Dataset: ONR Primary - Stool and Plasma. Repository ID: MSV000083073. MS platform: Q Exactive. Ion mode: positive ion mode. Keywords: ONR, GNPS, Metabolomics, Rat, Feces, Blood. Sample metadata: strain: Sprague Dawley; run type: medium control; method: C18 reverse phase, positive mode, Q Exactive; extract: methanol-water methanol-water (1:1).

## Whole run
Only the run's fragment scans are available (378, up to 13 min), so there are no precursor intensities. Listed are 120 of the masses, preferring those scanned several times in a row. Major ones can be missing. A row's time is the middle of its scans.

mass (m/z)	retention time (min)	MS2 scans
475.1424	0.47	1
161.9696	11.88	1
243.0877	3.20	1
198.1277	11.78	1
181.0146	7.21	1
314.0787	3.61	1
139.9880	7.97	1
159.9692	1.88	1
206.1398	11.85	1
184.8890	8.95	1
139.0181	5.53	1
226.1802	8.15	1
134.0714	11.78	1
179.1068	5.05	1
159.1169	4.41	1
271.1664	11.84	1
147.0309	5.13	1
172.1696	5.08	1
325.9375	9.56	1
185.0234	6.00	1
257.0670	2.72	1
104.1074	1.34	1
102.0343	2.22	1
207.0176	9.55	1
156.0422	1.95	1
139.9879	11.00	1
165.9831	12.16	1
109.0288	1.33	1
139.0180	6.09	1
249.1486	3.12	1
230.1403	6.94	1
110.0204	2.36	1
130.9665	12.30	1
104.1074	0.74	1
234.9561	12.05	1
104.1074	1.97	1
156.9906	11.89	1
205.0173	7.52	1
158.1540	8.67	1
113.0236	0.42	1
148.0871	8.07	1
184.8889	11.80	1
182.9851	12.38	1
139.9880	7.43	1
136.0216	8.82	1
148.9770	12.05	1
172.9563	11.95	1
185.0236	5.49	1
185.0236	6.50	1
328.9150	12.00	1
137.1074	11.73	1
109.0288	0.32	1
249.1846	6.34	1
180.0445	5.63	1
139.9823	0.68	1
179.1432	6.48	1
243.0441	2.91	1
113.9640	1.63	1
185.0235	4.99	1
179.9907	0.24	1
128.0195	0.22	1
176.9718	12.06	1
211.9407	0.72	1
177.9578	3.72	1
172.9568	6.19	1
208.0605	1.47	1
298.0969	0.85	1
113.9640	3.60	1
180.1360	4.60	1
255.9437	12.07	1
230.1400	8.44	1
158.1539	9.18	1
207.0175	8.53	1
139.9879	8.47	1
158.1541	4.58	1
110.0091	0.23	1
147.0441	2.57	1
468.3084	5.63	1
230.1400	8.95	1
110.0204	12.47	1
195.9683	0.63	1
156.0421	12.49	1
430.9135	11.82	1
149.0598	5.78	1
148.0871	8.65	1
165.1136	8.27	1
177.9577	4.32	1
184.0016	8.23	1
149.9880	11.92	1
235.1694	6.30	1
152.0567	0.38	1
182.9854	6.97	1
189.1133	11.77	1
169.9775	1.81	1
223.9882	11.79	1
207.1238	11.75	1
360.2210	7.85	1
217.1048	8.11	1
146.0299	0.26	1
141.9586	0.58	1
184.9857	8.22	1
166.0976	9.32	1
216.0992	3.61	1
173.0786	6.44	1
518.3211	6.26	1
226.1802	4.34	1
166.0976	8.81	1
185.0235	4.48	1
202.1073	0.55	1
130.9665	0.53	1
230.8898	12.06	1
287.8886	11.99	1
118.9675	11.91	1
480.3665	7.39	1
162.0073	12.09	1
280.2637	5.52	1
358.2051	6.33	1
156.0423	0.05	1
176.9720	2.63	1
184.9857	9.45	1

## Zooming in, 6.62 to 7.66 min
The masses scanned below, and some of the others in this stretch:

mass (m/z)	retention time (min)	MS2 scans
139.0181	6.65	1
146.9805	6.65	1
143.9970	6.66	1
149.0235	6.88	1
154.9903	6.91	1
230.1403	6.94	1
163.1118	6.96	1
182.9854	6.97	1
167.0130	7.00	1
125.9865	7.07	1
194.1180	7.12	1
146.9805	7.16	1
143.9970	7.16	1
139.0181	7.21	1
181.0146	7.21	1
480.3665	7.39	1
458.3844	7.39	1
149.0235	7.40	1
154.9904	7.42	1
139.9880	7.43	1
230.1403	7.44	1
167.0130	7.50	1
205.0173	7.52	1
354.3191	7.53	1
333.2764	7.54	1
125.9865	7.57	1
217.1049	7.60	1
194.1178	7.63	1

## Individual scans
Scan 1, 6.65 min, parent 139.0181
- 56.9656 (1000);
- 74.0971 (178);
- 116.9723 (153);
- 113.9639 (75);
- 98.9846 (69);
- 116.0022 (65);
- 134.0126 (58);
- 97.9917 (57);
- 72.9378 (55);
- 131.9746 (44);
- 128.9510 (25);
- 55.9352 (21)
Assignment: Likely inorganic or metal-containing ion. (p = 0.80)

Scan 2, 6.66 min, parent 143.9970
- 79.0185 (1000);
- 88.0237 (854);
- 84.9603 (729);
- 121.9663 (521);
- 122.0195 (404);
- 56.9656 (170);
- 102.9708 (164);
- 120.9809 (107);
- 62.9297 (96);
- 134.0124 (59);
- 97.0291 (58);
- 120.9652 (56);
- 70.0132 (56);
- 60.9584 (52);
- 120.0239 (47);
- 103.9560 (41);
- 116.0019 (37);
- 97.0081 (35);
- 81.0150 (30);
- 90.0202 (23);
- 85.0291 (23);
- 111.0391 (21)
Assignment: By mass alone: 97.0291 C5H5O2+, 79.0185 C5H3O+.

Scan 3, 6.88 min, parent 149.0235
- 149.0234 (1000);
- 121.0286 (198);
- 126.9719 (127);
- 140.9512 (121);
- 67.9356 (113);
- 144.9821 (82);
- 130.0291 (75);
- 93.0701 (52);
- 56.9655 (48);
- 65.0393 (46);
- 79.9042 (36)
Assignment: Losses from the precursor: CO to 121.0286. Composition C8H5O3+; not identified further. This scan alone may not settle the call.

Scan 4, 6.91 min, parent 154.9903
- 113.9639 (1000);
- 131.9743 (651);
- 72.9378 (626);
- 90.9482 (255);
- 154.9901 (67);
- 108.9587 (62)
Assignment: Likely inorganic or metal-containing ion. (p = 0.80)

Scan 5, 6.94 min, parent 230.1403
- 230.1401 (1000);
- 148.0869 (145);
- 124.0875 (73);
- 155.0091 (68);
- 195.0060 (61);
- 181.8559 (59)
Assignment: Composition C12H16N5+; not identified further. This scan alone may not settle the call. (p = 0.95)

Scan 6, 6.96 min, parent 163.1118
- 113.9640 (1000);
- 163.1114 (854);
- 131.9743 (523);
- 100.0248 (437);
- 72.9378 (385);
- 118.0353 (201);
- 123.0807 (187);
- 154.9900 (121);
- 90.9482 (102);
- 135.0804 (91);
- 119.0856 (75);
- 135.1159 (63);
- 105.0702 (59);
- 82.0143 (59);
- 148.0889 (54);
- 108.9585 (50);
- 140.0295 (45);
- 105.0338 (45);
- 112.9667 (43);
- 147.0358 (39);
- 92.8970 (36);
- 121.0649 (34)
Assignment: Best ion formula, uncertain: C11H15O+. This scan alone may not settle the call. Some main peaks are unassigned, so the spectrum may be mixed.

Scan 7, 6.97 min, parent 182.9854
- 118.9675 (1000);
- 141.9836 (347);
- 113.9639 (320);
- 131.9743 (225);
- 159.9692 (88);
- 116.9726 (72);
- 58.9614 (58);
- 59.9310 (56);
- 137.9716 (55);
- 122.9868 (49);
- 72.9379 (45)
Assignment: Likely inorganic or metal-containing ion. (p = 0.80)

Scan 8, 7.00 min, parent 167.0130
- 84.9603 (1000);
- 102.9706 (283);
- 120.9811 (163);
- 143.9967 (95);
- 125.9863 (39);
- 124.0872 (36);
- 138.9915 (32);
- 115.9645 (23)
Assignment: Likely inorganic or metal-containing ion. (p = 0.80)

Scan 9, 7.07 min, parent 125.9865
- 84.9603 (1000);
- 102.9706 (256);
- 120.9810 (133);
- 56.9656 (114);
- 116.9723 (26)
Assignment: Likely calcium adduct ion: CaC3H4NO2+. (p = 0.65)

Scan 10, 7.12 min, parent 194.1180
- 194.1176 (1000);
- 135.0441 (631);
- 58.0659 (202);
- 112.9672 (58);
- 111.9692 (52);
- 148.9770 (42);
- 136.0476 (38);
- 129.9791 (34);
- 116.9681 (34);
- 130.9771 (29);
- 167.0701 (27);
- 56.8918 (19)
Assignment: Losses from the precursor: C3H9N to 135.0441. Composition C11H16NO2+; not identified further. This scan alone may not settle the call. (p = 0.97).
Chance of each structure for C11H16NO2 [M]+:
- (4-carboxyphenyl)methyl-trimethylazanium, C[N+](C)(C)Cc1ccc(C(=O)O)cc1 (47%)
- other (53%)

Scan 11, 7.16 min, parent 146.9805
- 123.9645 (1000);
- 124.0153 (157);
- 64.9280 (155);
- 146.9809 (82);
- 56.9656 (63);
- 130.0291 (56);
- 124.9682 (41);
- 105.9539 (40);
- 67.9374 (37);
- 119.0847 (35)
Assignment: Likely inorganic or metal-containing ion. (p = 0.80)

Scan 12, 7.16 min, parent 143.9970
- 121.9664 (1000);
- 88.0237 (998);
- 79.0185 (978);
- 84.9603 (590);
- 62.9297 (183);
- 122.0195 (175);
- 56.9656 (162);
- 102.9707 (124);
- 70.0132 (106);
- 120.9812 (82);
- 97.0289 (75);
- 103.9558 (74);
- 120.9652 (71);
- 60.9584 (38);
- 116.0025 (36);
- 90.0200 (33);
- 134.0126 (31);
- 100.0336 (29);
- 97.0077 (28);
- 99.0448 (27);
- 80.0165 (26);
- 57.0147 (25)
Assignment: By mass alone: 97.0289 C5H5O2+, 79.0185 C5H3O+.

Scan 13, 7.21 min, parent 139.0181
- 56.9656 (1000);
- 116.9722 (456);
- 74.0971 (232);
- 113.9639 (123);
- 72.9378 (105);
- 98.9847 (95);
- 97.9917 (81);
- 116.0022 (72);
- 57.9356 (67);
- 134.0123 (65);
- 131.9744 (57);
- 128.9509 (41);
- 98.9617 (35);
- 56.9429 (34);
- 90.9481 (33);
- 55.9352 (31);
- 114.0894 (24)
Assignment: Likely inorganic or metal-containing ion. (p = 0.80)

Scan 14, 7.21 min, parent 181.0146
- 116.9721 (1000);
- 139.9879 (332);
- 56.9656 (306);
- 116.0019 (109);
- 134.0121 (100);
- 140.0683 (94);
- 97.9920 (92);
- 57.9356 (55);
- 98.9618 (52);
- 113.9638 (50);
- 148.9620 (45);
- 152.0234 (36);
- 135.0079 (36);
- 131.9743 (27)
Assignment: Likely inorganic or metal-containing ion. (p = 0.80)

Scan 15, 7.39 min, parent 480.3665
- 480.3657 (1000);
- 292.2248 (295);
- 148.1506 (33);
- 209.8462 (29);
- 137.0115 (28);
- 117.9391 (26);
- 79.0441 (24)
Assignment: Best ion formula, uncertain: C26H51NNaO5+. (p = 0.50)

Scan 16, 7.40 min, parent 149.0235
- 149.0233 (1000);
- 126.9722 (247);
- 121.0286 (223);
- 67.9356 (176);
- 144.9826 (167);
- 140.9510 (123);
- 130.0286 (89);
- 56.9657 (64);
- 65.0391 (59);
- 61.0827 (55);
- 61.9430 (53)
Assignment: Losses from the precursor: CO to 121.0286. Composition C8H5O3+; not identified further. This scan alone may not settle the call.

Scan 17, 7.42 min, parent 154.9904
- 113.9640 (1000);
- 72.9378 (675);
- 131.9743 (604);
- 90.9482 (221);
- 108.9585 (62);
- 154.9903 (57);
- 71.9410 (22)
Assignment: Likely inorganic or metal-containing ion. (p = 0.80)

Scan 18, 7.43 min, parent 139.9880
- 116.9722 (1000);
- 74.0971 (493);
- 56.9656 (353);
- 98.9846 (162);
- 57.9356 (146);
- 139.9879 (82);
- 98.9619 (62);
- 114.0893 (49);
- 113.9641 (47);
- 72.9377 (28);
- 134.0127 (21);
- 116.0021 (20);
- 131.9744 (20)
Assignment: Likely inorganic or metal-containing ion. This scan alone may not settle the call. (p = 0.78)

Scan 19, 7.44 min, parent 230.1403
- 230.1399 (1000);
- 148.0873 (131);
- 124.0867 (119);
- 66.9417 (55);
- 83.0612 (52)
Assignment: Best ion formula, uncertain: C12H16N5+. (p = 0.64)

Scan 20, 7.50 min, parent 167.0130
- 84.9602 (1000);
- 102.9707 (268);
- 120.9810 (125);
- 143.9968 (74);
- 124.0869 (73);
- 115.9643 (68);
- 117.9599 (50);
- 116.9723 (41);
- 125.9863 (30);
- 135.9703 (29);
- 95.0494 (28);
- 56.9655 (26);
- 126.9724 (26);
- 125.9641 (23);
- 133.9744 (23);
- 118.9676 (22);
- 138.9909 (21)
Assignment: Likely inorganic or metal-containing ion. (p = 0.80)

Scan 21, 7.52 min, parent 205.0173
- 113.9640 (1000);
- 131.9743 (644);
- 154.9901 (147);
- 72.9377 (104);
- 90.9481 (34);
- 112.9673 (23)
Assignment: Likely inorganic or metal-containing ion. (p = 0.80)

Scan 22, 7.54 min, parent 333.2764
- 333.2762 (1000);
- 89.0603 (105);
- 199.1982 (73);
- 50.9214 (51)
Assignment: Best ion formula, uncertain: C20H38NaO2+.

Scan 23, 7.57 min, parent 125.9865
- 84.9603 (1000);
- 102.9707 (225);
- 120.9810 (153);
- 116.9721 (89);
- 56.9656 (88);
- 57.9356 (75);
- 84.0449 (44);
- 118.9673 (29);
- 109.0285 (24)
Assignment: Likely calcium adduct ion: CaC3H4NO2+. (p = 0.65)

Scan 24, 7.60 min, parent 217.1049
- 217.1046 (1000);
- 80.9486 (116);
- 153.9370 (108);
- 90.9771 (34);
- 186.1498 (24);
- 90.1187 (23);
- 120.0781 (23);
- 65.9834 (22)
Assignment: Likely inorganic or metal-containing ion. (p = 0.80)

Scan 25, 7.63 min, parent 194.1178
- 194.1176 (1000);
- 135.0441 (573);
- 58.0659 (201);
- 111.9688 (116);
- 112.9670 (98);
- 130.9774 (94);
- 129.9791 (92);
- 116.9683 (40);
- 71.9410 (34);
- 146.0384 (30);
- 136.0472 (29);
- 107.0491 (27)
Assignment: Losses from the precursor: C3H9N to 135.0441. Composition C11H16NO2+; not identified further. This scan alone may not settle the call. (p = 0.97).
Chance of each structure for C11H16NO2 [M]+:
- (4-carboxyphenyl)methyl-trimethylazanium, C[N+](C)(C)Cc1ccc(C(=O)O)cc1 (47%)
- other (53%)

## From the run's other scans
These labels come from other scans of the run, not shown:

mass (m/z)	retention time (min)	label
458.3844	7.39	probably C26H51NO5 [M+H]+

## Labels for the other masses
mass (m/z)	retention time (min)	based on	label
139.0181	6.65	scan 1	probably an inorganic or metal-containing ion
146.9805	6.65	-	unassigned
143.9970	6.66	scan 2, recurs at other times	unassigned (perhaps background, or a peak's tail)
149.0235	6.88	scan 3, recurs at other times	probably C8H5O3+ (perhaps background, or a peak's tail)
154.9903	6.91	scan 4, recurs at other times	probably an inorganic or metal-containing ion (perhaps background, or a peak's tail)
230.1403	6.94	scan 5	probably C12H16N5+
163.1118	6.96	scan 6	tentatively C11H15O+ (the spectrum may be mixed)
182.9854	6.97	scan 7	probably an inorganic or metal-containing ion
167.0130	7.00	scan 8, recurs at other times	probably an inorganic or metal-containing ion (perhaps background, or a peak's tail)
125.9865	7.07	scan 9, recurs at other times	probably a calcium adduct ion (perhaps background, or a peak's tail)
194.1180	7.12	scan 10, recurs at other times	probably C11H16NO2+ (perhaps background, or a peak's tail)
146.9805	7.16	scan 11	probably an inorganic or metal-containing ion
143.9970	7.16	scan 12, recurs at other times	unassigned (perhaps background, or a peak's tail)
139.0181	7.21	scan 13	probably an inorganic or metal-containing ion
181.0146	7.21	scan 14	probably an inorganic or metal-containing ion
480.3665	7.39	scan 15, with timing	probably [M+Na]+ of the molecule that gives 458.3844 (C26H51NO5)
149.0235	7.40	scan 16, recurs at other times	probably C8H5O3+ (perhaps background, or a peak's tail)
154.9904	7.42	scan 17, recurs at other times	probably an inorganic or metal-containing ion (perhaps background, or a peak's tail)
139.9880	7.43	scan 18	probably an inorganic or metal-containing ion
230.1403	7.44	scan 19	tentatively C12H16N5+
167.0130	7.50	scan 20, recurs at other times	probably an inorganic or metal-containing ion (perhaps background, or a peak's tail)
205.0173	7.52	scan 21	probably an inorganic or metal-containing ion
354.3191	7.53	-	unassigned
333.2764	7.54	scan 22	tentatively C20H38NaO2+
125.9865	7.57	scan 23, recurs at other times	probably a calcium adduct ion (perhaps background, or a peak's tail)
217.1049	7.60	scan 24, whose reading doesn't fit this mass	unassigned
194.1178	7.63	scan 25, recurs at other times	probably C11H16NO2+ (perhaps background, or a peak's tail)

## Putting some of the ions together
- At 7.39 min, 2 masses probably come from one molecule, C26H51NO5: 458.3844 [M+H]+ and 480.3665 [M+Na]+.